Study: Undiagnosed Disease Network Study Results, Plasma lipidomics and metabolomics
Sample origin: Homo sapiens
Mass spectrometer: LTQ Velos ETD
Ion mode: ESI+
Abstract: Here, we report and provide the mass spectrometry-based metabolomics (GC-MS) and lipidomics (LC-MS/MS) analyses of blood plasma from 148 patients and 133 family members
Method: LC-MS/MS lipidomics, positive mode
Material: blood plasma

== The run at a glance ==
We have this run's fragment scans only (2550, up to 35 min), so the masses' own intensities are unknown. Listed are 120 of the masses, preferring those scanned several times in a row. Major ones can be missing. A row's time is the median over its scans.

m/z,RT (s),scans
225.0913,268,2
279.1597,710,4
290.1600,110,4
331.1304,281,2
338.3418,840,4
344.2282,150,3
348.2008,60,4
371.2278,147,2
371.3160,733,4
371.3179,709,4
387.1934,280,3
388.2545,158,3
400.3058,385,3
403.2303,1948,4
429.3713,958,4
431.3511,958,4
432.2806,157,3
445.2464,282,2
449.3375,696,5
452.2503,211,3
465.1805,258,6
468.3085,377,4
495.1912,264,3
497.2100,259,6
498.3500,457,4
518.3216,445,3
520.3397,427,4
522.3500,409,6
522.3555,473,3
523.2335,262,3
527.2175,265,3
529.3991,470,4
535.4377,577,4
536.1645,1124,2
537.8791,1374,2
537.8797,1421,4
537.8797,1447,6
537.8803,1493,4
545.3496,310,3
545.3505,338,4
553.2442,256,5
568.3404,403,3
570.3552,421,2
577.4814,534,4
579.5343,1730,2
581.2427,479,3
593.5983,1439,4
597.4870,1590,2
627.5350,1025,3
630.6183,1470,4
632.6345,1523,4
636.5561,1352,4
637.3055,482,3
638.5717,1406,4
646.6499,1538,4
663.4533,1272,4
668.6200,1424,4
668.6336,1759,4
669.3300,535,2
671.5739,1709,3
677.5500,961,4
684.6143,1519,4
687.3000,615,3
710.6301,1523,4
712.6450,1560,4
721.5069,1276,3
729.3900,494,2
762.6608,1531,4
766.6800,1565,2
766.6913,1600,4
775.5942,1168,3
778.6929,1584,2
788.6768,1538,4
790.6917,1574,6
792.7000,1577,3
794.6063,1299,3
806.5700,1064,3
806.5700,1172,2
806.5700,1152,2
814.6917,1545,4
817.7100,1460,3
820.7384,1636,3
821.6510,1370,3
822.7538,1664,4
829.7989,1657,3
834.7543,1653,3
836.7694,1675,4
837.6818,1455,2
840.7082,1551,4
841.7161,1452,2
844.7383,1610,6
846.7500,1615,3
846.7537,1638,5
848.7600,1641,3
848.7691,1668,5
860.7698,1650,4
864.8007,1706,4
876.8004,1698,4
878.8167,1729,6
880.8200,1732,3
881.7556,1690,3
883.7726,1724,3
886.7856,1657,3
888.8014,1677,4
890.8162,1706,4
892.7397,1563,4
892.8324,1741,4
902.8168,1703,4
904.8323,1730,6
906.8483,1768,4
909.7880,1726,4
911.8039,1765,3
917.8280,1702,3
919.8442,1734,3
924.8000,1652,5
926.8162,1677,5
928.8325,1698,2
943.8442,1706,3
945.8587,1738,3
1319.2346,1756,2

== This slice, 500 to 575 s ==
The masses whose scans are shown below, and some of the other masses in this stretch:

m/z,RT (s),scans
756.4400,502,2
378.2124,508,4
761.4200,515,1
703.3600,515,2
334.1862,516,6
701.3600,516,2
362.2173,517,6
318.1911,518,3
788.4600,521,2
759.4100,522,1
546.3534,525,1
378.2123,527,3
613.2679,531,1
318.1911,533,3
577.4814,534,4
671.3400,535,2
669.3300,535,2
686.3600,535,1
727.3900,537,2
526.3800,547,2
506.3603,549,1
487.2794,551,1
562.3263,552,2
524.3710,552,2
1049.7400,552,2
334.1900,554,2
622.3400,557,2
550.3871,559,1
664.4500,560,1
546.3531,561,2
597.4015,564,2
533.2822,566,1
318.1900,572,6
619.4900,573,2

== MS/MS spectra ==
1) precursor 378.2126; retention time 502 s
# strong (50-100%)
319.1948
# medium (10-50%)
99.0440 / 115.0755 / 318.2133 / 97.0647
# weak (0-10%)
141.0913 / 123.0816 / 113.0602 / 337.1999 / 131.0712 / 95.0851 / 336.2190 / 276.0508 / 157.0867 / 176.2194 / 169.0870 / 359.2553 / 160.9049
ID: Small ions: 141.0913 C8H13O2+, 131.0712 C6H11O3+, 115.0755 C6H11O2+, 113.0602 C6H9O2+, 95.0851 C7H11+.

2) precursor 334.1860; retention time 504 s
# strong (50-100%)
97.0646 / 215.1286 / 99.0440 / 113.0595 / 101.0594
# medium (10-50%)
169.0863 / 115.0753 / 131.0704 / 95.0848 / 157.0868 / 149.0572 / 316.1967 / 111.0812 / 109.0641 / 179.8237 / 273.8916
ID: Best ion formula, uncertain: C15H28NO7+. This spectrum alone may not be enough to confirm it. (p = 0.81).
Annotated peaks: m/z 95.0848 C7H11+; m/z 97.0646 C6H9O+; m/z 99.0440 C5H7O2+; m/z 101.0594 C5H9O2+; m/z 109.0641 C7H9O+; m/z 111.0812 C7H11O+; m/z 113.0595 C6H9O2+; m/z 115.0753 C6H11O2+; m/z 131.0704 C6H11O3+; m/z 157.0868 C8H13O3+; m/z 169.0863 C9H13O3+; m/z 215.1286 C11H19O4+

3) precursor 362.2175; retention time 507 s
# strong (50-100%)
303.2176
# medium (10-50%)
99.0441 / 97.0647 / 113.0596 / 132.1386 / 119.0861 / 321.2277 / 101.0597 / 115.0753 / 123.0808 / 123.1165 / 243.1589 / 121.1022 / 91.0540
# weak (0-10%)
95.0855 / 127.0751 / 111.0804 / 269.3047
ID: Composition C17H32NO7+; not identified further. A better scan would help confirm this. (p = 0.95).
Annotated peaks: m/z 91.0540 C7H7+; m/z 95.0855 C7H11+; m/z 97.0647 C6H9O+; m/z 99.0441 C5H7O2+; m/z 101.0597 C5H9O2+; m/z 111.0804 C7H11O+; m/z 113.0596 C6H9O2+; m/z 115.0753 C6H11O2+; m/z 119.0861 C9H11+; m/z 121.1022 C9H13+; m/z 123.0808 C8H11O+; m/z 123.1165 C9H15+; m/z 127.0751 C7H11O2+; m/z 243.1589 C13H23O4+; m/z 303.2176 C16H31O5+ (CHNO2 lost)

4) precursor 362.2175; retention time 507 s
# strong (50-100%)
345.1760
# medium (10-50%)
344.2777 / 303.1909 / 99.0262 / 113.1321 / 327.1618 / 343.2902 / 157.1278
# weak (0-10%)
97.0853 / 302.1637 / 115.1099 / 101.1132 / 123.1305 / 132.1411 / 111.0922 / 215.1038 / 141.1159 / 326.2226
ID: Composition C17H32NO7+; not identified further. A better scan would help confirm this.

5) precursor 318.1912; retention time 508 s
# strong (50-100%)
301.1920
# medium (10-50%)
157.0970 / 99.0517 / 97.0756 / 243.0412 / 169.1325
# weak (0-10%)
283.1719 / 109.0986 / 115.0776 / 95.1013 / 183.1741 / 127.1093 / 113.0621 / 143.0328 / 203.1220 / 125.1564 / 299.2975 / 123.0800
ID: Composition C15H28NO6+; not identified further. A better scan would help confirm this.

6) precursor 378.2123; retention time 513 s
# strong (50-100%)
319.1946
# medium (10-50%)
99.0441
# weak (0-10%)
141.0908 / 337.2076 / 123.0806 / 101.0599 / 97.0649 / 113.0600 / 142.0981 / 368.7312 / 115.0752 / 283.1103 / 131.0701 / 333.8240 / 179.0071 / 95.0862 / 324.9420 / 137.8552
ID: Small ions: 123.0806 C8H11O+, 101.0599 C5H9O2+, 97.0649 C6H9O+.

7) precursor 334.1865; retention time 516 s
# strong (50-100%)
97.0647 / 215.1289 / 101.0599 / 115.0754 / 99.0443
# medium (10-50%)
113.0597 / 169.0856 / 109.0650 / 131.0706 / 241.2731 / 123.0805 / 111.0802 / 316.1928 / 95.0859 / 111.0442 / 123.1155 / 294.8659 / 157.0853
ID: C15H28NO7+; most likely C15H24O7 as [M+NH4]+. No structure assigned. A better scan would help confirm this. (p = 0.73).
Annotated peaks: m/z 95.0859 C7H11+; m/z 97.0647 C6H9O+; m/z 99.0443 C5H7O2+; m/z 101.0599 C5H9O2+; m/z 109.0650 C7H9O+; m/z 111.0442 C6H7O2+; m/z 111.0802 C7H11O+; m/z 113.0597 C6H9O2+; m/z 115.0754 C6H11O2+; m/z 123.0805 C8H11O+; m/z 131.0706 C6H11O3+; m/z 157.0853 C8H13O3+; m/z 169.0856 C9H13O3+; m/z 215.1289 C11H19O4+

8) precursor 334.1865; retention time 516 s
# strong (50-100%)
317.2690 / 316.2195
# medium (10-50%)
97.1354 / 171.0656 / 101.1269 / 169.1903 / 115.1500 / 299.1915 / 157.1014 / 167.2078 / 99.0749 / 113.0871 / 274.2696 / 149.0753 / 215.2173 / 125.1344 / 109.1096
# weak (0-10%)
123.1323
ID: Best ion formula, uncertain: C15H28NO7+. A better scan would help confirm this.

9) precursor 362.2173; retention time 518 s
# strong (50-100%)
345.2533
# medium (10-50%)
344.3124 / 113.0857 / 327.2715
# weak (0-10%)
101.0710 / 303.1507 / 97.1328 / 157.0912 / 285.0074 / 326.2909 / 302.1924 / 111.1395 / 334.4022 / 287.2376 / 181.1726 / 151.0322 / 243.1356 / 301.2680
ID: Composition C17H32NO7+; not identified further. A better scan would help confirm this.

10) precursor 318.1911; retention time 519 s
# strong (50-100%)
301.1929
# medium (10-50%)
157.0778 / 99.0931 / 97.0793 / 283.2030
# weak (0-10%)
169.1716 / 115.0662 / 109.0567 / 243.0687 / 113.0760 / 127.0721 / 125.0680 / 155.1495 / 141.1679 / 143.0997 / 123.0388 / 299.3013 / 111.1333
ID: Composition C15H28NO6+; not identified further. A better scan would help confirm this. Some main peaks are unassigned, so the spectrum may be mixed.

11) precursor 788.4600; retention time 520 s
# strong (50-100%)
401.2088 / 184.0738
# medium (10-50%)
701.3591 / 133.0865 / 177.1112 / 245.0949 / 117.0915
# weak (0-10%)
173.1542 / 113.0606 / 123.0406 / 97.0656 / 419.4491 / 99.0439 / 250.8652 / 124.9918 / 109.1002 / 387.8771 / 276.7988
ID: Small ions: 173.1542 C10H21O2+, 133.0865 C6H13O3+, 117.0915 C6H13O2+, 113.0606 C6H9O2+, 97.0656 C6H9O+. Often a marker: 133.0865 (polyethylene glycol unit); isomers are possible.

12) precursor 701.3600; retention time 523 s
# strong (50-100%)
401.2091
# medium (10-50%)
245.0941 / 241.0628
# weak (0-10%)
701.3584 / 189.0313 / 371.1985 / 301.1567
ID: Best ion formula, uncertain: C35H59O10P2+. (p = 0.75).
Annotated peaks: m/z 189.0313 C7H10O4P+; m/z 241.0628 C11H14O4P+; m/z 245.0941 C11H18O4P+; m/z 401.2091 C20H34O6P+; m/z 701.3584 C35H59O10P2+ precursor

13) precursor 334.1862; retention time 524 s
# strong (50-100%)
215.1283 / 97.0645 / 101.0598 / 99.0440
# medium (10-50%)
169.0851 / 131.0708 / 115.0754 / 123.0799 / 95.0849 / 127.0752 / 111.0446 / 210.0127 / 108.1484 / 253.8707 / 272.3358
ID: C15H28NO7+; most likely C15H24O7 as [M+NH4]+. No structure assigned. A better scan would help confirm this. (p = 0.75).
Annotated peaks: m/z 95.0849 C7H11+; m/z 97.0645 C6H9O+; m/z 99.0440 C5H7O2+; m/z 101.0598 C5H9O2+; m/z 111.0446 C6H7O2+; m/z 115.0754 C6H11O2+; m/z 123.0799 C8H11O+; m/z 127.0752 C7H11O2+; m/z 131.0708 C6H11O3+; m/z 169.0851 C9H13O3+; m/z 215.1283 C11H19O4+

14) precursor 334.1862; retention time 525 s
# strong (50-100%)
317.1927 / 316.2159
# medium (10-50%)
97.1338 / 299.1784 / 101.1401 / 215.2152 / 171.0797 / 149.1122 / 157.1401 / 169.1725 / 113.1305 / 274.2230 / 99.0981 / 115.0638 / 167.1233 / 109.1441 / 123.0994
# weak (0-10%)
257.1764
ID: Composition C15H28NO7+; not identified further. A better scan would help confirm this.

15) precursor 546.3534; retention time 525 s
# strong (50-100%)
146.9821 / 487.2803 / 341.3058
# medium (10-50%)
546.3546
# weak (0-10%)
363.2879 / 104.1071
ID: Likely the lipid LPC 18:0 (C26H54NO7P, [M+Na]+). (p = 0.74).
Annotated peaks: m/z 146.9821 C2H5NaO4P+; m/z 341.3058 C21H41O3+; m/z 487.2803 C23H45NaO7P+ (C3H9N lost); m/z 546.3546 C26H54NNaO7P+ precursor

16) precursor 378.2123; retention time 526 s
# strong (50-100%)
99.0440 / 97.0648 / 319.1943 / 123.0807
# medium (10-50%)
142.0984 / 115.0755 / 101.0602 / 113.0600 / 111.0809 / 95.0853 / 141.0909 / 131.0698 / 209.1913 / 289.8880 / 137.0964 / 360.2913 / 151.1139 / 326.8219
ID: Best ion formula, uncertain: C17H32NO8+. This spectrum alone may not be enough to confirm it. (p = 0.67).
Annotated peaks: m/z 95.0853 C7H11+; m/z 97.0648 C6H9O+; m/z 99.0440 C5H7O2+; m/z 101.0602 C5H9O2+; m/z 111.0809 C7H11O+; m/z 113.0600 C6H9O2+; m/z 115.0755 C6H11O2+; m/z 123.0807 C8H11O+; m/z 131.0698 C6H11O3+; m/z 137.0964 C9H13O+; m/z 141.0909 C8H13O2+

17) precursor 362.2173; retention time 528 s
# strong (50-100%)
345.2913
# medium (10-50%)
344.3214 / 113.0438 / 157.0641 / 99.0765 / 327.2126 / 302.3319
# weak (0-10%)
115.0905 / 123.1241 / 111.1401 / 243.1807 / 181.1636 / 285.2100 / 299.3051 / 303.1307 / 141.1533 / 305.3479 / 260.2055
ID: Composition C17H32NO7+; not identified further. A better scan would help confirm this.

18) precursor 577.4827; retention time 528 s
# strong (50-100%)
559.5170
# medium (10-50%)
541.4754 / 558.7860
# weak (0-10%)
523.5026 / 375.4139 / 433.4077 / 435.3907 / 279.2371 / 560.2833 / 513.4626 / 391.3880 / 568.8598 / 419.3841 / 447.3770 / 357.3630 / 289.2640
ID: Composition C36H65O5+; not identified further. A better scan would help confirm this. Some main peaks are unassigned, so the spectrum may be mixed.

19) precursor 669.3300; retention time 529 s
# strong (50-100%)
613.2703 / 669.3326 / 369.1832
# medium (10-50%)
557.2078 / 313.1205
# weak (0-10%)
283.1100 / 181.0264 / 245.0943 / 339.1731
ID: Precursor loses C4H8 to 613.2703. Candidate ion formulas, none certain: C41H46N2NaO5+, score 0.40.

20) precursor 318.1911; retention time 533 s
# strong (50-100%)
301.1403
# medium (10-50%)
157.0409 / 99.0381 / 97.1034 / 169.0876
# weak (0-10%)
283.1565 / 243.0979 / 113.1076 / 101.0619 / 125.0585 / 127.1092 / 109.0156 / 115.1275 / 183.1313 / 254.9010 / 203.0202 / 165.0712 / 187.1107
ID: Composition C15H28NO6+; not identified further. A better scan would help confirm this.

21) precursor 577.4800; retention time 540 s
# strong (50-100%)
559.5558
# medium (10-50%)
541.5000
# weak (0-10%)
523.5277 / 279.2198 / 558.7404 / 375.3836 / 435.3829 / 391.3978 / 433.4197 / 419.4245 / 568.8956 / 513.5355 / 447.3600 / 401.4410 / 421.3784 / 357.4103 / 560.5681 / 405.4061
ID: Composition C36H65O5+; not identified further. A better scan would help confirm this. Some main peaks are unassigned, so the spectrum may be mixed.

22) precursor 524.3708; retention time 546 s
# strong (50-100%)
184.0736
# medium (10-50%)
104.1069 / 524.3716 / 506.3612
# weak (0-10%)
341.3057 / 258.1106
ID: LPC 18:0, C26H54NO7P, [M+H]+; lysophosphatidylcholine by its class-specific fragments. Branching and the place of the chain on the backbone are not determined.
Annotated peaks: m/z 104.1069 C5H14NO+; m/z 184.0736 C5H15NO4P+; m/z 506.3612 C26H53NO6P+ (H2O lost); m/z 524.3716 C26H55NO7P+ precursor

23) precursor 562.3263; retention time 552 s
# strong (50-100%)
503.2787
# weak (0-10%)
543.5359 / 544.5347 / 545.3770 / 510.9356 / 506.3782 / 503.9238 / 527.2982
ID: Elutes with scan 22, and together they fit one molecule, C26H54NO7P, as [M+H]+ there and [M+K]+ here. A weak lead: LPC 18:0, C26H54NO7P, [M+K]+. A better scan would help confirm this. (p = 0.53)

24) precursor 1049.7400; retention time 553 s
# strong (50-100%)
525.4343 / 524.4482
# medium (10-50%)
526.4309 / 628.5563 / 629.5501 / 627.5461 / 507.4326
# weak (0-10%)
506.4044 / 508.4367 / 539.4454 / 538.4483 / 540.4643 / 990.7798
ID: Best ion formula, uncertain: C52H109N2O14P2+. What was isolated is the M+2 isotope of that ion.

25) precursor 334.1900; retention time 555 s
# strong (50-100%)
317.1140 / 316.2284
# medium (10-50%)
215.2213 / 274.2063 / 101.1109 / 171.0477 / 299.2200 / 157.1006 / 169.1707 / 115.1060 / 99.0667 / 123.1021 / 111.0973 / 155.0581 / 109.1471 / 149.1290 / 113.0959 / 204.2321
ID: Small ions: 169.1707 C10H21N2+, 157.1006 C12H13+.

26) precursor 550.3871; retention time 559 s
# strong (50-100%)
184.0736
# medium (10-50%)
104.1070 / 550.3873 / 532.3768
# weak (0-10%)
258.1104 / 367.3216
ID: lysophosphatidylcholine; LPC 20:1; C28H56NO7P; [M+H]+.
Annotated peaks: m/z 104.1070 C5H14NO+; m/z 184.0736 C5H15NO4P+; m/z 532.3768 C28H55NO6P+ (H2O lost); m/z 550.3873 C28H57NO7P+ precursor

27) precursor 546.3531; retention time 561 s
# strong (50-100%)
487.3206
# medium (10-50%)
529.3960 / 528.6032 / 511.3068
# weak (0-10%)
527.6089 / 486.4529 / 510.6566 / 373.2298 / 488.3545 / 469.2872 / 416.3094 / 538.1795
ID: A weak lead: LPC 18:0, C26H54NO7P, [M+Na]+. A better scan would help confirm this. (p = 0.65).
Annotated peaks: m/z 487.3206 C26H48O6P+

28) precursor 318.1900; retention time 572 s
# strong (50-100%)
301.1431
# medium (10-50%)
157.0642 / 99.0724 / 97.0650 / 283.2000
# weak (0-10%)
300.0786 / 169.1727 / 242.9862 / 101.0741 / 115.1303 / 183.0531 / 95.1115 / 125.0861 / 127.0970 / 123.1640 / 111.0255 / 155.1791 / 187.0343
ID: Composition C15H28NO6+; not identified further. A better scan would help confirm this. Some main peaks are unassigned, so the spectrum may be mixed.

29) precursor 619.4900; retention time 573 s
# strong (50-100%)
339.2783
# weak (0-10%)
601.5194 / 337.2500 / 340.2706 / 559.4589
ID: Best ion formula, uncertain: C36H68NaO6+. A better scan would help confirm this.

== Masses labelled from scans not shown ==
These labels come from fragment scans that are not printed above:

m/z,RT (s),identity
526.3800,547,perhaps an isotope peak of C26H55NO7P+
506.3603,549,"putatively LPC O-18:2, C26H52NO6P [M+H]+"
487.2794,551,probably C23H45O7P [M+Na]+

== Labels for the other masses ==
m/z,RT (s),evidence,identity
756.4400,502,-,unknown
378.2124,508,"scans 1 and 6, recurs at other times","unknown (perhaps background, or a peak's tail)"
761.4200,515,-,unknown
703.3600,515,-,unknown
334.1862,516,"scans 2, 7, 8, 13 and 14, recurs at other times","probably C15H24O7 [M+NH4]+ (perhaps background, or a peak's tail)"
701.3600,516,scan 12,tentatively C35H59O10P2+
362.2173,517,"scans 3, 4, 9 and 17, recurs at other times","probably C17H32NO7+ (perhaps background, or a peak's tail)"
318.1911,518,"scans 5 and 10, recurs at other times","probably C15H28NO6+ (perhaps background, or a peak's tail)"
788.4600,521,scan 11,unknown
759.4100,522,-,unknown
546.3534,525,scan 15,"likely LPC 18:0, C26H54NO7P [M+Na]+"
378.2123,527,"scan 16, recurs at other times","tentatively C17H32NO8+ (perhaps background, or a peak's tail)"
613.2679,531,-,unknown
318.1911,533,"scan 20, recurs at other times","probably C15H28NO6+ (perhaps background, or a peak's tail)"
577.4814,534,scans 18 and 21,probably C36H65O5+ (the spectrum may be mixed)
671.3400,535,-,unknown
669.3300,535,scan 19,unknown
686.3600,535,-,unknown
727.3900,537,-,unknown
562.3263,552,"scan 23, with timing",probably [M+K]+ of the molecule that gives 524.3710 (LPC 18:0)
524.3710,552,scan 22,"LPC 18:0, C26H54NO7P [M+H]+"
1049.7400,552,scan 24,perhaps an isotope peak of C52H109N2O14P2+
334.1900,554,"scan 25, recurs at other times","unknown (perhaps background, or a peak's tail)"
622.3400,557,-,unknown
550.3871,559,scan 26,"LPC 20:1, C28H56NO7P [M+H]+"
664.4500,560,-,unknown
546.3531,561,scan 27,"tentatively LPC 18:0, C26H54NO7P [M+Na]+"
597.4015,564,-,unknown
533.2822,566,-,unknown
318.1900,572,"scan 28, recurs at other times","probably C15H28NO6+ (the spectrum may be mixed) (perhaps background, or a peak's tail)"
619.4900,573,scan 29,tentatively C36H68NaO6+

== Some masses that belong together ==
- At 552 s, 2 masses probably come from one molecule, LPC 18:0 (C26H54NO7P): 524.3710 [M+H]+ and 562.3263 [M+K]+.